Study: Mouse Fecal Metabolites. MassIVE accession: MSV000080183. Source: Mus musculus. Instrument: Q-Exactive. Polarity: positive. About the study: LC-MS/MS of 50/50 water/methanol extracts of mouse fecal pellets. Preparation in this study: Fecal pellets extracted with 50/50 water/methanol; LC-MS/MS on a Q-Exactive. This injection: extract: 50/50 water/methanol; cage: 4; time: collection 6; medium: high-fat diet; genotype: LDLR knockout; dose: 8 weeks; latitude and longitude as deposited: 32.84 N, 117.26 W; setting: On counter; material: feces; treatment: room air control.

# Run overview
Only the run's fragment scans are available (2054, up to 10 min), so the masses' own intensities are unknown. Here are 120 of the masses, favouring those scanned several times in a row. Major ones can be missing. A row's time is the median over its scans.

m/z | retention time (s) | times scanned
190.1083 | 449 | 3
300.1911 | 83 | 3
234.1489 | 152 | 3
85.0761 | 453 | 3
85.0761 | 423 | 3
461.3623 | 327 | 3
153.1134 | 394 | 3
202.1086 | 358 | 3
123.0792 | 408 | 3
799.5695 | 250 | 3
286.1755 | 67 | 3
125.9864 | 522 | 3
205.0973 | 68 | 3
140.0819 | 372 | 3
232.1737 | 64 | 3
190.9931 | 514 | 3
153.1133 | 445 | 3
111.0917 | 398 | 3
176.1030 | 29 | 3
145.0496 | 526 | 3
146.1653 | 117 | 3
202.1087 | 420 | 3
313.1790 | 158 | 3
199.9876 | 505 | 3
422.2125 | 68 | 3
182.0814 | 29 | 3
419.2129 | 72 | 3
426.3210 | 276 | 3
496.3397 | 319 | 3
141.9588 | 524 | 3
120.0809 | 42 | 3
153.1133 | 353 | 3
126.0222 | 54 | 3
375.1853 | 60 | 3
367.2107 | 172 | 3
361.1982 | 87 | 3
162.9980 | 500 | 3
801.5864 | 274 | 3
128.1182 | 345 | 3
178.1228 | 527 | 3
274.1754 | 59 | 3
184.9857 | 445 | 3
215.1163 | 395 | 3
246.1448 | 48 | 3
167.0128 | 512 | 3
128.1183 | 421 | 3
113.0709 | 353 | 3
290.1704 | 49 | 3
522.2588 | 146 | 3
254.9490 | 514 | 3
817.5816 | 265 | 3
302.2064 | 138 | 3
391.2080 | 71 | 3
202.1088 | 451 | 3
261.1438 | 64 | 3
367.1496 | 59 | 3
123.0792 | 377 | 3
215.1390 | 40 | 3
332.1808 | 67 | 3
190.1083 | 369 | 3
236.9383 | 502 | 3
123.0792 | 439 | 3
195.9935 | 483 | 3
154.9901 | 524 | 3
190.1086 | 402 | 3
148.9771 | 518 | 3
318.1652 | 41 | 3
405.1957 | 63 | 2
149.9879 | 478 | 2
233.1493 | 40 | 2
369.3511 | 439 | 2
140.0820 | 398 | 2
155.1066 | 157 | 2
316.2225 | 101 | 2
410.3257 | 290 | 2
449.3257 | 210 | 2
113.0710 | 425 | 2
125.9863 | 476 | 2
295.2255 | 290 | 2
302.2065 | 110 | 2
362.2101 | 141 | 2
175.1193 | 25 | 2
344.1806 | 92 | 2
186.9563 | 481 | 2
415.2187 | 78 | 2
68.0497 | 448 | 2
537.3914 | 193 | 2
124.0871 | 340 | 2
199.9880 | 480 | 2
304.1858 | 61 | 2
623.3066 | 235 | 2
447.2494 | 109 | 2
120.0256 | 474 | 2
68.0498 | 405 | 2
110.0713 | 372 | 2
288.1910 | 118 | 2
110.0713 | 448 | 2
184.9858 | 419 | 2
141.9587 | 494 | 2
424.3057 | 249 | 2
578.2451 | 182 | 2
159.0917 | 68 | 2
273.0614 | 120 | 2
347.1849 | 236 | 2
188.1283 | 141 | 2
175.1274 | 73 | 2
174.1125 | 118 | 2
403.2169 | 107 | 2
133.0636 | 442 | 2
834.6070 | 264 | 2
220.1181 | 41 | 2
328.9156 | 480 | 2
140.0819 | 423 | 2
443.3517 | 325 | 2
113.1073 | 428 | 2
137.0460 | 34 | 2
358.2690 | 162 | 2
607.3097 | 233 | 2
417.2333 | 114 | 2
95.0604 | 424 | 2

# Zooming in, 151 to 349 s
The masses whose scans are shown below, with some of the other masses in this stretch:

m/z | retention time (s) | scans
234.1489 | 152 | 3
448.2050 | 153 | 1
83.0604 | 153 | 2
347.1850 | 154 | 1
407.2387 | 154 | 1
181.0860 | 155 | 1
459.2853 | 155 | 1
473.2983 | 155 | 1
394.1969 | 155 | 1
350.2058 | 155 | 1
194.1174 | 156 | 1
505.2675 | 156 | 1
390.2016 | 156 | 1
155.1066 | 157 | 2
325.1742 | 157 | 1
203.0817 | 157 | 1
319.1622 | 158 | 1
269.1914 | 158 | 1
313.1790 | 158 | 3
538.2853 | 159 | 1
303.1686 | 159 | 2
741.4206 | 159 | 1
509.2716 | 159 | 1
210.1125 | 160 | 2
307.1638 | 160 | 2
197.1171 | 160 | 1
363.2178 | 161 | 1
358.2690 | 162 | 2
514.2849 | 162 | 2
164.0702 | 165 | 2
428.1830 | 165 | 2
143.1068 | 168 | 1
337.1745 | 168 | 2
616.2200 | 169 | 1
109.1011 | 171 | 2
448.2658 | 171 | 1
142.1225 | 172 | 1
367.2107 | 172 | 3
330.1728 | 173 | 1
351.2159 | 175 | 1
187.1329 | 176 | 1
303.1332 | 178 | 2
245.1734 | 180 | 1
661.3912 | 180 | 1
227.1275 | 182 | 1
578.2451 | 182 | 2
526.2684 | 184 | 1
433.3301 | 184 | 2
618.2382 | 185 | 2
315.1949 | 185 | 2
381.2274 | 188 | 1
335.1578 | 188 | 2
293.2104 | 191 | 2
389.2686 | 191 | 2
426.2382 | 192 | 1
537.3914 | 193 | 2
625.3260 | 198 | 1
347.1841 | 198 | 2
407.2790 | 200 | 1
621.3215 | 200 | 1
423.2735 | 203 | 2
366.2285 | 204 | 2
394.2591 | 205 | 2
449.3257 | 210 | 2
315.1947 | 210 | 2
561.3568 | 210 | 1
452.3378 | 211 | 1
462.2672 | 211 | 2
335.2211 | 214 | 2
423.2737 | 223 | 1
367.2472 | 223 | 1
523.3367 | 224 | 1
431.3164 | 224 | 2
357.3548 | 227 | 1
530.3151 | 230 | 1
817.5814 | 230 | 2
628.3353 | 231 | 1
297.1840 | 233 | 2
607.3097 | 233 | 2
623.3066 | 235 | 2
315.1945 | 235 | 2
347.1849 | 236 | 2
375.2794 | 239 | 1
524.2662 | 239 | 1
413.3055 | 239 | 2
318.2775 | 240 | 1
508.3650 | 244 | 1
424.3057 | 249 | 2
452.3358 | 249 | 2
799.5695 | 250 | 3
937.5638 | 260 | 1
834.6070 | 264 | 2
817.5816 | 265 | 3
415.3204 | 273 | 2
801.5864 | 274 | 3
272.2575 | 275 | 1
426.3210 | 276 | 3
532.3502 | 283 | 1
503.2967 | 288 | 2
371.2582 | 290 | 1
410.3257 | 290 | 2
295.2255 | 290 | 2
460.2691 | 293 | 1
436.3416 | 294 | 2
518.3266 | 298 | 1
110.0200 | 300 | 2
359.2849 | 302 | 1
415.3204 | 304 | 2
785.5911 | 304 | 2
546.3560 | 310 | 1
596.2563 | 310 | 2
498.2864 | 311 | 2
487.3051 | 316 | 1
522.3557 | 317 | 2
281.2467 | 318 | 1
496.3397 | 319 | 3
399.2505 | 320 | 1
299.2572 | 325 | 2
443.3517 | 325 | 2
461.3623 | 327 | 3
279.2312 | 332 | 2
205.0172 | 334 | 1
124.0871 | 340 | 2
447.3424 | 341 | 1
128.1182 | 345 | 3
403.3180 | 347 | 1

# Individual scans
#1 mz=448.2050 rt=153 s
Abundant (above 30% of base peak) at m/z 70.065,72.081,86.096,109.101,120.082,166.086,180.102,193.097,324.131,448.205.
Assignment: Small ions: 109.101 C8H13+, 86.096 C5H12N+, 72.081 C4H10N+, 70.065 C4H8N+.

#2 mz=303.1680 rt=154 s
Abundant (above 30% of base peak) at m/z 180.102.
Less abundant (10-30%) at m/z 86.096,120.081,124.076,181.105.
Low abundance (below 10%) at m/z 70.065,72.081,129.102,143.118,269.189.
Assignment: Ion formula probably C17H23N2O3+. A better scan would help confirm this. (p = 0.59).
Annotated peaks:
- 70.065 = C4H8N+
- 72.081 = C4H10N+
- 86.096 = C5H12N+
- 120.081 = C8H10N+
- 124.076 = C7H10NO+
- 129.102 = C6H13N2O+
- 143.118 = C7H15N2O+
- 180.102 = C10H14NO2+

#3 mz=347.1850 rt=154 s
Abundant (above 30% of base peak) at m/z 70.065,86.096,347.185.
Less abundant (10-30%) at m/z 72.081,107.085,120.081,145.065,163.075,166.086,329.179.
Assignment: Small ions: 120.081 C8H10N+, 107.085 C8H11+, 86.096 C5H12N+, 72.081 C4H10N+, 70.065 C4H8N+.

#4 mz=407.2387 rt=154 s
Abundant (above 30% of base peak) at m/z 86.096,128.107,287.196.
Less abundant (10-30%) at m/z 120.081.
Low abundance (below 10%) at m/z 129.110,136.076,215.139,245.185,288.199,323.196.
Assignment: Ranked ion formulas (unconfirmed): C18H35N2O8+ 0.19. Small ions: 120.081 C8H10N+, 86.096 C5H12N+.

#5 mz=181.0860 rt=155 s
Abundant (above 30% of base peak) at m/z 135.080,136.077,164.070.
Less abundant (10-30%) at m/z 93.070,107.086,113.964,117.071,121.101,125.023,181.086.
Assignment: C10H13O3+; most likely C10H12O3 as [M+H]+. No structure assigned. (p = 0.76).
Annotated peaks:
- 93.070 = C7H9+
- 107.086 = C8H11+
- 125.023 = C6H5O3+
- 135.080 = C9H11O+
- 181.086 = precursor

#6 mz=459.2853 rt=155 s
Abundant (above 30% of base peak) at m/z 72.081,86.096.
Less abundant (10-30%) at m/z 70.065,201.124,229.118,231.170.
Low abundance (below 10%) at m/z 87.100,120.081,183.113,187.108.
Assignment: Ranked ion formulas (unconfirmed): C26H39N2O5+ 0.25. Small ions: 120.081 C8H10N+, 86.096 C5H12N+, 72.081 C4H10N+, 70.065 C4H8N+.

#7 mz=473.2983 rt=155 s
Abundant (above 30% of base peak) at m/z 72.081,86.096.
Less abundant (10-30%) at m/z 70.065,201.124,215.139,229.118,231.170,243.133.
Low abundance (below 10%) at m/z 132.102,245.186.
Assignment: C22H41N4O7+; most likely C22H40N4O7 as [M+H]+. No structure assigned. (p = 0.73).
Annotated peaks:
- 70.065 = C4H8N+
- 72.081 = C4H10N+
- 86.096 = C5H12N+
- 132.102 = C6H14NO2+
- 201.124 = C9H17N2O3+
- 215.139 = C10H19N2O3+
- 229.118 = C10H17N2O4+
- 231.170 = C11H23N2O3+
- 243.133 = C11H19N2O4+
- 245.186 = C12H25N2O3+

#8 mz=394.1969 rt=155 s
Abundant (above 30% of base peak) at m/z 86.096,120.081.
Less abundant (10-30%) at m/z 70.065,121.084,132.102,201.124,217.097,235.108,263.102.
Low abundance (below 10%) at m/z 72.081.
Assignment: [M+H]+ of C19H27N3O6; a weak lead is Leu-Asp-Phe, CC(C)CC(N)C(=O)NC(CC(=O)O)C(=O)NC(Cc1ccccc1)C(=O)O or something close to it. (p = 0.52).
Annotated peaks:
- 70.065 = C4H8N+
- 72.081 = C4H10N+
- 86.096 = C5H12N+
- 120.081 = C8H10N+
- 132.102 = C6H14NO2+
- 201.124 = C9H17N2O3+
- 217.097 = C12H13N2O2+
- 235.108 = C12H15N2O3+
- 263.102 = C13H15N2O4+

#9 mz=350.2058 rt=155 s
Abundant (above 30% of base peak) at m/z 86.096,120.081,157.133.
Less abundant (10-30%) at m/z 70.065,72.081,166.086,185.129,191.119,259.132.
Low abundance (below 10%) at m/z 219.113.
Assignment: [M+H]+ of C18H27N3O4; a weak lead is Ala-Leu-Phe, CC(C)CC(NC(=O)C(C)N)C(=O)NC(Cc1ccccc1)C(=O)O or something close to it. (p = 0.52). Likely class: Polypeptides.
Annotated peaks:
- 70.065 = C4H8N+
- 72.081 = C4H10N+
- 86.096 = C5H12N+
- 120.081 = C8H10N+
- 157.133 = C8H17N2O+
- 166.086 = C9H12NO2+
- 185.129 = C9H17N2O2+
- 191.119 = C11H15N2O+
- 219.113 = C12H15N2O2+
- 259.132 = C16H19O3+
Chance of each structure for C18H27N3O4 [M+H]+:
- Ala-Leu-Phe, CC(C)CC(NC(=O)C(C)N)C(=O)NC(Cc1ccccc1)C(=O)O: 0.40
- Ala-Ile-Phe, CCC(C)C(NC(=O)C(C)N)C(=O)NC(Cc1ccccc1)C(=O)O: 0.04
- Ala-Phe-Leu, CC(C)CC(NC(=O)C(Cc1ccccc1)NC(=O)C(C)N)C(=O)O: 0.03
- none of these: 0.53

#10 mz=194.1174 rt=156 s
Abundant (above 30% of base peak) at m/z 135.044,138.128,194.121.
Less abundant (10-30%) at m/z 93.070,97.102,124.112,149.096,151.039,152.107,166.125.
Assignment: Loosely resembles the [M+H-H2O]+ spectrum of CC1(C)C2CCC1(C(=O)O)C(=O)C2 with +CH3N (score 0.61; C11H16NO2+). Ranked ion formulas (unconfirmed): C11H16NO2+ 0.59. Top candidate: [M+H]+ of C11H15NO2. If C11H16NO2+: assigned ions: 152.107 C9H14NO+, 149.096 C10H13O+, 138.128 C9H16N+, 135.044 C8H7O2+, 124.112 C8H14N+, 97.102 C7H13+, 93.070 C7H9+. Precursor loses C2H2O to 152.107, CH3NO to 149.096, C3H9N to 135.044.

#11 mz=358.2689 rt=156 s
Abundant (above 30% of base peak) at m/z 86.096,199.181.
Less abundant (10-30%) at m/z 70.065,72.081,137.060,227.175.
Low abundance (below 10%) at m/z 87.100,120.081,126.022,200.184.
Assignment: C18H36N3O4+; most likely C18H35N3O4 as [M+H]+. No structure assigned. (p = 0.95).
Annotated peaks:
- 70.065 = C4H8N+
- 72.081 = C4H10N+
- 86.096 = C5H12N+
- 120.081 = C8H10N+
- 137.060 = C8H9O2+
- 199.181 = C11H23N2O+
- 227.175 = C12H23N2O2+
Chance of each structure for C18H35N3O4 [M+H]+:
- Leu-leu-leu, CC(C)CC(N)C(=O)NC(CC(C)C)C(=O)NC(CC(C)C)C(=O)O: 0.15
- Ile-Ile-Ile, CCC(C)C(N)C(=O)NC(C(=O)NC(C(=O)O)C(C)CC)C(C)CC: 0.04
- none of these: 0.81

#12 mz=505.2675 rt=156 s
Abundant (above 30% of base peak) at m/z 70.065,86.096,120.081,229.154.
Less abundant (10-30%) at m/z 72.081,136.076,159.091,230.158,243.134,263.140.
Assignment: Ion formula probably C25H37N4O7+. (p = 0.81).
Annotated peaks:
- 70.065 = C4H8N+
- 72.081 = C4H10N+
- 86.096 = C5H12N+
- 120.081 = C8H10N+
- 136.076 = C8H10NO+
- 159.091 = C10H11N2+
- 229.154 = C11H21N2O3+
- 243.134 = C11H19N2O4+
- 263.140 = C14H19N2O3+

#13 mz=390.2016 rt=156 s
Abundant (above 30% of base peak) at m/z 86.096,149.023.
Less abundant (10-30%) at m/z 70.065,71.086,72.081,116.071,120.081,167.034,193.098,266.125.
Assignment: Ion formula probably C20H28N3O5+. This ion alone may not settle the call. (p = 0.57).
Annotated peaks:
- 70.065 = C4H8N+
- 71.086 = C5H11+
- 72.081 = C4H10N+
- 86.096 = C5H12N+
- 116.071 = C5H10NO2+
- 120.081 = C8H10N+
- 149.023 = C8H5O3+
- 167.034 = C8H7O4+
- 193.098 = C10H13N2O2+
- 266.125 = C13H18N2O4+•

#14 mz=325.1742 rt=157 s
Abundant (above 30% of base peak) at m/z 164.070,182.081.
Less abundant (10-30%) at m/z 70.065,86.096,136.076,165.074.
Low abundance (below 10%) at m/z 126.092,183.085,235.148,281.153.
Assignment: Ion formula probably C16H25N2O5+. This ion alone may not settle the call. (p = 0.54).
Annotated peaks:
- 70.065 = C4H8N+
- 86.096 = C5H12N+
- 126.092 = C7H12NO+
- 136.076 = C8H10NO+
- 164.070 = C9H10NO2+
- 182.081 = C9H12NO3+

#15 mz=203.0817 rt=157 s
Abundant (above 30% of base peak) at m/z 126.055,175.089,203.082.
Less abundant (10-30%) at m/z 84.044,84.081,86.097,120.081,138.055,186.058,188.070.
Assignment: Small ions: 120.081 C8H10N+, 84.044 C4H6NO+.

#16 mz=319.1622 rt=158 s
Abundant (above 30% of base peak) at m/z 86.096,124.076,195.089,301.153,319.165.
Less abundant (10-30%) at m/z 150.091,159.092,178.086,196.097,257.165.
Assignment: Ion formula probably C15H24N2NaO4+. This ion alone may not settle the call. (p = 0.83).
Annotated peaks:
- 86.096 = C5H12N+
- 124.076 = C7H10NO+
- 150.091 = C9H12NO+
- 159.092 = C10H11N2+
- 178.086 = C10H12NO2+
- 195.089 = C10H13NO3+•
- 196.097 = C10H14NO3+
- 301.153 = C15H22N2NaO3+
- 319.165 = precursor

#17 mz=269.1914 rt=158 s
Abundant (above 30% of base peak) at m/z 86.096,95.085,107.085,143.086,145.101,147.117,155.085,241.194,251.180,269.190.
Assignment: Small ions: 155.085 C12H11+, 147.117 C11H15+, 145.101 C11H13+, 143.086 C11H11+, 107.085 C8H11+, 95.085 C7H11+.

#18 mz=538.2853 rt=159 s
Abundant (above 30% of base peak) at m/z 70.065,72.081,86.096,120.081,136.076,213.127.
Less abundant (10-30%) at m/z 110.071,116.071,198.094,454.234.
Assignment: C24H44NO12+; most likely C12H20O6 as [2M+NH4]+. No structure assigned. This ion alone may not settle the call. (p = 0.75).
Annotated peaks:
- 70.065 = C4H8N+
- 72.081 = C4H10N+
- 86.096 = C5H12N+
- 116.071 = C5H10NO2+
- 120.081 = C8H10N+
- 136.076 = C8H10NO+
- 213.127 = C15H17O+

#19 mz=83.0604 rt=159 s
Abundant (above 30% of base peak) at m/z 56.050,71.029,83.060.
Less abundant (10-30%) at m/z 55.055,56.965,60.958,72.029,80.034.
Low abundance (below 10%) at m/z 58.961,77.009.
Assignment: The ion is C4H7N2+. A better scan would help confirm this. Some main peaks are unassigned, so the spectrum may be mixed.

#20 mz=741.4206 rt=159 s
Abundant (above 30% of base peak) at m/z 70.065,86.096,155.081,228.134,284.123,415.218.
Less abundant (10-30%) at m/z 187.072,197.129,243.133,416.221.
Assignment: Small ions: 86.096 C5H12N+, 70.065 C4H8N+.

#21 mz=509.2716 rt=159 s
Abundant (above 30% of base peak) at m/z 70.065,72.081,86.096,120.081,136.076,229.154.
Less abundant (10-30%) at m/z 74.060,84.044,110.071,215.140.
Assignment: Small ions: 120.081 C8H10N+, 86.096 C5H12N+, 84.044 C4H6NO+, 74.060 C3H8NO+, 72.081 C4H10N+, 70.065 C4H8N+.

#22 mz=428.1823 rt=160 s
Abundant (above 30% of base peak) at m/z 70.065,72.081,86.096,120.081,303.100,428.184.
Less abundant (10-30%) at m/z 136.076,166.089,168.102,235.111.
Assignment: Ion formula probably C22H26N3O6+. A better scan would help confirm this. (p = 0.72).
Annotated peaks:
- 70.065 = C4H8N+
- 72.081 = C4H10N+
- 86.096 = C5H12N+
- 120.081 = C8H10N+
- 136.076 = C8H10NO+
- 168.102 = C9H14NO2+
- 235.111 = C17H15O+
- 303.100 = C20H15O3+
- 428.184 = precursor

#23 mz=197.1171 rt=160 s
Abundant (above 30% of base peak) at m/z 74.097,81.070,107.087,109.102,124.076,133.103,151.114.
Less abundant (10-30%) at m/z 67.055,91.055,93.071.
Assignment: Small ions: 93.071 C7H9+, 91.055 C7H7+, 81.070 C6H9+, 74.097 C4H12N+, 67.055 C5H7+.

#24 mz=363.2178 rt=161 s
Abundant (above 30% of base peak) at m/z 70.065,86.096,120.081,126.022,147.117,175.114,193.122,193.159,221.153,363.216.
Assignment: Small ions: 147.117 C11H15+, 120.081 C8H10N+, 86.096 C5H12N+, 70.065 C4H8N+.

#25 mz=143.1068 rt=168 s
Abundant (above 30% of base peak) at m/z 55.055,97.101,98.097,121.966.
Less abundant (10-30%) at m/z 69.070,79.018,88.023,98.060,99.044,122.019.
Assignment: C8H15O2+; most likely C8H14O2 as [M+H]+. No structure assigned. (p = 0.96).
Annotated peaks:
- 55.055 = C4H7+
- 69.070 = C5H9+
- 97.101 = C7H13+
- 99.044 = C5H7O2+
Chance of each structure for C8H14O2 [M+H]+:
- CCCC1CCCC(=O)O1: 0.08
- 6-ethyl-3-methyloxan-2-one, CCC1CCC(C)C(=O)O1: 0.05
- gamma-Octanolactone, CCCCC1CCC(=O)O1: 0.04
- none of these: 0.83

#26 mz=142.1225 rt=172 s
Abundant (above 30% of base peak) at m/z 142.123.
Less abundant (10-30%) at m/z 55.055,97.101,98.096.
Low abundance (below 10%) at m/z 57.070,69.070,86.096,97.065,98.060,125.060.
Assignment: Ion formula probably C8H16NO+. (p = 0.63).
Annotated peaks:
- 55.055 = C4H7+
- 57.070 = C4H9+
- 69.070 = C5H9+
- 86.096 = C5H12N+
- 97.065 = C6H9O+
- 97.101 = C7H13+
- 98.060 = C5H8NO+
- 98.096 = C6H12N+
- 142.123 = precursor

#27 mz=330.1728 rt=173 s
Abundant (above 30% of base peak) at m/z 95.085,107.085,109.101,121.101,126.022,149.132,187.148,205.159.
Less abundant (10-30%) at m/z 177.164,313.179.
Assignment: Level 4: C16H27NO4S | [M+H]+.
Annotated peaks:
- 95.085 = C7H11+
- 107.085 = C8H11+
- 109.101 = C8H13+
- 121.101 = C9H13+
- 126.022 = C2H8NO3S+
- 149.132 = C11H17+
- 177.164 = C13H21+
- 187.148 = C14H19+
- 205.159 = C14H21O+

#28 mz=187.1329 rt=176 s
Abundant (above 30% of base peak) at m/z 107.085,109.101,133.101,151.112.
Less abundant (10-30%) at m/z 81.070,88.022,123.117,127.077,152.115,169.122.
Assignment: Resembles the [M+H]+ spectrum of 3-hydroxylauric acid (CCCCCCCCCC(O)CC(=O)O, m/z 217.1798); the precursor differs by -C2H6. So [M+H]+ of C10H18O3. The formula is firmer than the structure.
Annotated peaks:
- 81.070 = C6H9+
- 107.085 = C8H11+
- 109.101 = C8H13+
- 123.117 = C9H15+
- 133.101 = C10H13+
- 151.112 = C10H15O+
- 169.122 = C10H17O2+

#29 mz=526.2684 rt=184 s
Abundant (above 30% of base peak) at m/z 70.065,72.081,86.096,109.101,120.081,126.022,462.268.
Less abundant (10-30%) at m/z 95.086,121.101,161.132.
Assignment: Small ions: 161.132 C12H17+, 121.101 C9H13+, 120.081 C8H10N+, 109.101 C8H13+, 95.086 C7H11+, 86.096 C5H12N+, 72.081 C4H10N+, 70.065 C4H8N+.

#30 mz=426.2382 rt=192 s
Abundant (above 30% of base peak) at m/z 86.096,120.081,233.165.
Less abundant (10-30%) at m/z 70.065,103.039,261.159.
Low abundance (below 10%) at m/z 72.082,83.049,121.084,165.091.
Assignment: C24H32N3O4+; most likely C24H31N3O4 as [M+H]+. No structure assigned. (p = 0.95). Likely class: Polypeptides.
Annotated peaks:
- 70.065 = C4H8N+
- 72.082 = C4H10N+
- 83.049 = C5H7O+
- 86.096 = C5H12N+
- 103.039 = C4H7O3+
- 120.081 = C8H10N+
- 165.091 = C10H13O2+
- 233.165 = C14H21N2O+
- 261.159 = C15H21N2O2+
Chance of each structure for C24H31N3O4 [M+H]+:
- Ile-Phe-Phe, CCC(C)C(N)C(=O)NC(Cc1ccccc1)C(=O)NC(Cc1ccccc1)C(=O)O: 0.44
- Leu-Phe-Phe, CC(C)CC(N)C(=O)NC(Cc1ccccc1)C(=O)NC(Cc1ccccc1)C(=O)O: 0.09
- none of these: 0.47

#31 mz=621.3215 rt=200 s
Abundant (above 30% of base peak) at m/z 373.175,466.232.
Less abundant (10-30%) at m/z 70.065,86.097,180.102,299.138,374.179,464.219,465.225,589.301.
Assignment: Small ions: 86.097 C5H12N+, 70.065 C4H8N+.

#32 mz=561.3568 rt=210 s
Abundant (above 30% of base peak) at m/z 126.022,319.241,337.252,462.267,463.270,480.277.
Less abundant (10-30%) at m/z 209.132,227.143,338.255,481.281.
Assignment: C28H53N2O7S+; most likely C28H49NO7S as [M+NH4]+. No structure assigned. (p = 0.95). Likely class: Steroids and steroid derivatives.
Annotated peaks:
- 126.022 = C2H8NO3S+
- 227.143 = C16H19O+
- 319.241 = C16H35N2O2S+
- 337.252 = C16H37N2O3S+
- 462.267 = C26H40NO4S+
- 480.277 = C26H42NO5S+

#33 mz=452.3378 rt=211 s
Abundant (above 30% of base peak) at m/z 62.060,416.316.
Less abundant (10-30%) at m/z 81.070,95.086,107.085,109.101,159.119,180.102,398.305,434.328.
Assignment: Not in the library, but it fragments like Ala-aMCA (CC(NC(=O)CCC(C)C1CCC2C3C(O)C(O)C4CC(O)CCC4(C)C3CCC12C)C(=O)O) offset by -27.9949 = -CO. That gives C26H45NO5 ([M+H]+). Treat the relationship as a lead only.
Annotated peaks:
- 62.060 = C2H8NO+
- 81.070 = C6H9+
- 95.086 = C7H11+
- 107.085 = C8H11+
- 109.101 = C8H13+
- 398.305 = C26H40NO2+
- 416.316 = C26H42NO3+
- 434.328 = C26H44NO4+

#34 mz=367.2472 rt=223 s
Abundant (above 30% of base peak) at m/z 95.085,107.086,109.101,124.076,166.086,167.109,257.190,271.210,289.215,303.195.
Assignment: C21H35O5+; most likely C21H34O5 as [M+H]+. No structure assigned. (p = 0.84).
Annotated peaks:
- 95.085 = C7H11+
- 107.086 = C8H11+
- 109.101 = C8H13+
- 257.190 = C18H25O+
- 289.215 = C19H29O2+
- 303.195 = C19H27O3+
Chance of each structure for C21H34O5 [M+H]+:
- Cortolone, CC12CCC(O)CC1CCC1C2C(=O)CC2(C)C1CCC2(O)C(O)CO: 0.22
- CC12CCC(O)CC1CCC1C2C(O)CC2(C)C1CCC2(O)C(=O)CO: 0.10
- none of these: 0.68

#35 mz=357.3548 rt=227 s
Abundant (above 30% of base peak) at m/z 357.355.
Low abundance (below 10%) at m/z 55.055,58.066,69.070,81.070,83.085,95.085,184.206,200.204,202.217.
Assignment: Ion formula probably C22H46NO2+. The selected precursor is its M+1 isotope peak. (p = 0.61)

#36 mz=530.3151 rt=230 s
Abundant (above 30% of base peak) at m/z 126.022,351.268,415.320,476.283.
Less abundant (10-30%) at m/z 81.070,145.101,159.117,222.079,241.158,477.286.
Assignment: C27H48NO7S+; most likely C27H47NO7S as [M+H]+. No structure assigned. (p = 0.71).
Annotated peaks:
- 81.070 = C6H9+
- 126.022 = C2H8NO3S+
- 145.101 = C11H13+
- 159.117 = C12H15+
- 222.079 = C8H16NO4S+
- 241.158 = C17H21O+
- 351.268 = C25H35O+
- 476.283 = C27H42NO4S+
Chance of each structure for C27H47NO7S [M+H]+:
- CC(CCCC(=O)NCCS(=O)(=O)O)C1CCC2C3C(O)CC4CC(O)CCC4(C)C3CC(O)C12C (in silico): 0.14
- none of these: 0.86

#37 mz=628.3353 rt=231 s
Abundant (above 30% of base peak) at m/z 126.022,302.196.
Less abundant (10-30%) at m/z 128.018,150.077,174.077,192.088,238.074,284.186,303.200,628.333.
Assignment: No annotation.

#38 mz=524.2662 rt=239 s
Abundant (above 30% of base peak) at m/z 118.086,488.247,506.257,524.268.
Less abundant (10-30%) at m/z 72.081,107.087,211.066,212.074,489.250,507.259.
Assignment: The ion is C27H42NO7S+. (p = 0.96).
Annotated peaks:
- 72.081 = C4H10N+
- 118.086 = C5H12NO2+
- 211.066 = C10H13NO2S+•
- 212.074 = C10H14NO2S+
- 488.247 = C27H38NO5S+
- 506.257 = C27H40NO6S+
- 524.268 = precursor

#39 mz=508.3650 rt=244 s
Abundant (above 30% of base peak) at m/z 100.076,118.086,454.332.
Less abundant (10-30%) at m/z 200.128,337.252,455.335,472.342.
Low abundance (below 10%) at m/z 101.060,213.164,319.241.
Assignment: C29H50NO6+; most likely C29H49NO6 as [M+H]+. No structure assigned. (p = 0.93).
Annotated peaks:
- 100.076 = C5H10NO+
- 101.060 = C5H9O2+
- 118.086 = C5H12NO2+
- 200.128 = C10H18NO3+
- 213.164 = C16H21+
- 454.332 = C29H44NO3+
- 472.342 = C29H46NO4+

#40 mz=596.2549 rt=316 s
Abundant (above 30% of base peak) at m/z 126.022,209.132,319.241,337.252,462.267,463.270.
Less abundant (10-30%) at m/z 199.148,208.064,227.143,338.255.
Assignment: [M+H]+ of C26H45NO10S2; a weak lead is 3-Sulfocholyltaurine, CC(CCC(=O)NCCS(=O)(=O)O)C1CCC2C3C(O)CC4CC(OS(=O)(=O)O)CCC4(C)C3CC(O)C12C or something close to it. (p = 0.52). Likely class: Steroids and steroid derivatives.
Annotated peaks:
- 126.022 = C2H8NO3S+
- 199.148 = C15H19+
- 208.064 = C7H14NO4S+
- 209.132 = C16H17+
- 227.143 = C16H19O+
- 319.241 = C24H31+
- 337.252 = C24H33O+
- 462.267 = C22H40NO9+
Chance of each structure for C26H45NO10S2 [M+H]+:
- 3-Sulfocholyltaurine, CC(CCC(=O)NCCS(=O)(=O)O)C1CCC2C3C(O)CC4CC(OS(=O)(=O)O)CCC4(C)C3CC(O)C12C: 0.40
- CC(CCC(=O)NCCS(=O)(=O)O)C1CCC2C3C(OS(=O)(=O)O)CC4CC(O)CCC4(C)C3CC(O)C12C: 0.13
- CC(CCC(=O)NCCS(=O)(=O)O)C1CCC2C3C(OS(=O)(=O)O)C(O)C4CC(O)CCC4(C)C3CCC12C: 0.06
- none of these: 0.41

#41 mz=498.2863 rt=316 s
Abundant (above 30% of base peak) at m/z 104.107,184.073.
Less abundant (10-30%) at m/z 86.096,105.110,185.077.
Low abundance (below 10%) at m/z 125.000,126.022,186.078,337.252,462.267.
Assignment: Small ions: 104.107 C5H14NO+, 86.096 C5H12N+.

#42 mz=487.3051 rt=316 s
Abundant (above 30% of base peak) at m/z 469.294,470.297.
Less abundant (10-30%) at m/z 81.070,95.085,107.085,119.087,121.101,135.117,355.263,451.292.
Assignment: Ion formula probably C29H43O6+. (p = 0.60).
Annotated peaks:
- 81.070 = C6H9+
- 95.085 = C7H11+
- 107.085 = C8H11+
- 121.101 = C9H13+
- 135.117 = C10H15+
- 355.263 = C24H35O2+
- 469.294 = C29H41O5+
Chance of each structure:
- CC(CCC(=O)C(CCC(=O)O)C(=O)O)C1CCC2C3C(O)CC4CC(O)CCC4(C)C3CC(O)C12C as [M+H-2H2O]+: 0.07
- CC(CCC(=O)OC1C(=O)CCC1=O)C1CCC2C3C(O)CC4CC(O)CCC4(C)C3CC(O)C12C as [M+H-H2O]+: 0.06
- none of these: 0.87

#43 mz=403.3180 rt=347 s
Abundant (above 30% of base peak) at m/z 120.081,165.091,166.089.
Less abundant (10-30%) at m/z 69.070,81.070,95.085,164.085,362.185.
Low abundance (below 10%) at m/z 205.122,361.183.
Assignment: Small ions: 120.081 C8H10N+, 95.085 C7H11+, 81.070 C6H9+, 69.070 C5H9+.

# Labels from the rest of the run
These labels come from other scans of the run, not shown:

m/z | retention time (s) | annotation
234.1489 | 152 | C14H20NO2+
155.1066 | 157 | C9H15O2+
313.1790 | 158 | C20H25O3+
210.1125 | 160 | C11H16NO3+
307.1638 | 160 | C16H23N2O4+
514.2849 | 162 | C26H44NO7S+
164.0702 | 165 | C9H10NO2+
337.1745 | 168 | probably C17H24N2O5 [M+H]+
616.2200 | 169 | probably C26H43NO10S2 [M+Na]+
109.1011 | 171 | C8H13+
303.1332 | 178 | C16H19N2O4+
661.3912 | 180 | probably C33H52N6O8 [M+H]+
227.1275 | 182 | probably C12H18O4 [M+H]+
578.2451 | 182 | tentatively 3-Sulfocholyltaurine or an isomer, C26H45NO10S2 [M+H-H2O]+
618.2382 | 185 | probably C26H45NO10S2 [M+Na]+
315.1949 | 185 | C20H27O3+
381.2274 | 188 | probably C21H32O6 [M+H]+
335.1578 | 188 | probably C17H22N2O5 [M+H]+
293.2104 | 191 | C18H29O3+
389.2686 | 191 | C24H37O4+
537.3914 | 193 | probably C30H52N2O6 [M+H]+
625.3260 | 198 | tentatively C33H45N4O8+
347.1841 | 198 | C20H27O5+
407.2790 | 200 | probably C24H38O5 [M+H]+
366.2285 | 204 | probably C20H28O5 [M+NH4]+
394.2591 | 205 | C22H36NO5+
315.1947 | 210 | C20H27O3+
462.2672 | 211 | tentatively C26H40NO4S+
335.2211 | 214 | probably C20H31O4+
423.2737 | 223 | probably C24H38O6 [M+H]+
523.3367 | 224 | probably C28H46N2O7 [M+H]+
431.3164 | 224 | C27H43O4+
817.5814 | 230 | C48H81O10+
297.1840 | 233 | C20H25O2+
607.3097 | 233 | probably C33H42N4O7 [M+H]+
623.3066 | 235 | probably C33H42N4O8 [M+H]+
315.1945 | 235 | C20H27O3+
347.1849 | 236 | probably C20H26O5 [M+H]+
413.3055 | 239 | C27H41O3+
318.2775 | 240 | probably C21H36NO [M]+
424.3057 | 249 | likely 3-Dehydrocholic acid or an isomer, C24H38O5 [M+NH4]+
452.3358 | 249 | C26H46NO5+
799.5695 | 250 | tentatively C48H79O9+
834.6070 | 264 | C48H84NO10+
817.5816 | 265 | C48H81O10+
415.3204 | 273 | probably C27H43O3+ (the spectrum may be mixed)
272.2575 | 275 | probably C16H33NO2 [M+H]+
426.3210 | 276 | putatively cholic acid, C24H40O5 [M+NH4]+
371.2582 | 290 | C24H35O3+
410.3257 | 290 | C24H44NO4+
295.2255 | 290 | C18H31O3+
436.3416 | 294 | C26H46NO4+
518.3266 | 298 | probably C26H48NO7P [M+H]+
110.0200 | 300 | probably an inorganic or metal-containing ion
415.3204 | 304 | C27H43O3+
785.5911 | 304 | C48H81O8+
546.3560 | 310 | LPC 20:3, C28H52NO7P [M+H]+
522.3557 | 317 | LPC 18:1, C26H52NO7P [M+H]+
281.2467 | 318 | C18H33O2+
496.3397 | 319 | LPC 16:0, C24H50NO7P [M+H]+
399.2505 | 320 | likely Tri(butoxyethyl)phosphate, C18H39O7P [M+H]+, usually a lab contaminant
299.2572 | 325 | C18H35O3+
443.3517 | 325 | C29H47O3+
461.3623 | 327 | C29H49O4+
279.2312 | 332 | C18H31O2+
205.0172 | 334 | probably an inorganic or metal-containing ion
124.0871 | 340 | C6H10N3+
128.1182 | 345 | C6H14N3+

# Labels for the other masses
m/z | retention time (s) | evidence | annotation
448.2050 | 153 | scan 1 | unlabelled
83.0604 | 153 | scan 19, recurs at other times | probably C4H7N2+ (the spectrum may be mixed) (perhaps background, or a peak's tail)
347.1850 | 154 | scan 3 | unlabelled
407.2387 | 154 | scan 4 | unlabelled
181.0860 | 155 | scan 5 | probably C10H12O3 [M+H]+
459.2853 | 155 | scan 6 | unlabelled
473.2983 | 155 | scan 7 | probably C22H40N4O7 [M+H]+
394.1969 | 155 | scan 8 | tentatively Leu-Asp-Phe or an isomer, C19H27N3O6 [M+H]+
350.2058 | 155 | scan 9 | tentatively Ala-Leu-Phe or an isomer, C18H27N3O4 [M+H]+
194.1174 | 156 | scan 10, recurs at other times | unlabelled (perhaps background, or a peak's tail)
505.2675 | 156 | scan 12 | tentatively C25H37N4O7+
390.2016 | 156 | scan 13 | tentatively C20H28N3O5+
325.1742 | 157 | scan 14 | tentatively C16H25N2O5+
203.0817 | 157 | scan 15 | unlabelled
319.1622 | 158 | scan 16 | tentatively C15H24N2NaO4+
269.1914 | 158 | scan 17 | unlabelled
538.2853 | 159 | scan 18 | probably C12H20O6 [2M+NH4]+
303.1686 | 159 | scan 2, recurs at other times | tentatively C17H23N2O3+ (perhaps background, or a peak's tail)
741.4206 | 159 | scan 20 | unlabelled
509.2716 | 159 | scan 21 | unlabelled
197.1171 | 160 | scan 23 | unlabelled
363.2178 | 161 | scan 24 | unlabelled
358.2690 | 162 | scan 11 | probably C18H35N3O4 [M+H]+
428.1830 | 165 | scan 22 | tentatively C22H26N3O6+
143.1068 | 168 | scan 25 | probably C8H14O2 [M+H]+
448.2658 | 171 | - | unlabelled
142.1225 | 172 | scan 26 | tentatively C8H16NO+
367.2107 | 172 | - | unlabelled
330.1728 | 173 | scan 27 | probably C16H27NO4S [M+H]+
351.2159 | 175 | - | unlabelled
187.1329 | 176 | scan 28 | probably C10H18O3 [M+H]+
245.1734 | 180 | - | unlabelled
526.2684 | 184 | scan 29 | unlabelled
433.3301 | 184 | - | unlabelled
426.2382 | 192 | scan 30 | probably C24H31N3O4 [M+H]+
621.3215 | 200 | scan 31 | unlabelled
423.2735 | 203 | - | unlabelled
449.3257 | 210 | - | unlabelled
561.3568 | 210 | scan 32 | probably C28H49NO7S [M+NH4]+
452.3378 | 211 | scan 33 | probably C26H45NO5 [M+H]+
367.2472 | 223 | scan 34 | probably C21H34O5 [M+H]+
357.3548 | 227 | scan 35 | perhaps an isotope peak of C22H46NO2+
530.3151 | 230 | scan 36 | probably C27H47NO7S [M+H]+
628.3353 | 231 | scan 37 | unlabelled
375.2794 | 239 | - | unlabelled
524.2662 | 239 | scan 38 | C27H42NO7S+
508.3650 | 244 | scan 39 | probably C29H49NO6 [M+H]+
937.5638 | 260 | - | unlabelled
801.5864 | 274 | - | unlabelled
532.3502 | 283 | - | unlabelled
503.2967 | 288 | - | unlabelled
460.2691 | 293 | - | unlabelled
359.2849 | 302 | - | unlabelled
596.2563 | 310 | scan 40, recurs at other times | tentatively 3-Sulfocholyltaurine or an isomer, C26H45NO10S2 [M+H]+ (perhaps background, or a peak's tail)
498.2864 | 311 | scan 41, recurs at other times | unlabelled (perhaps background, or a peak's tail)
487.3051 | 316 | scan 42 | tentatively C29H43O6+
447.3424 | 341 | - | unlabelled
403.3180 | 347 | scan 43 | unlabelled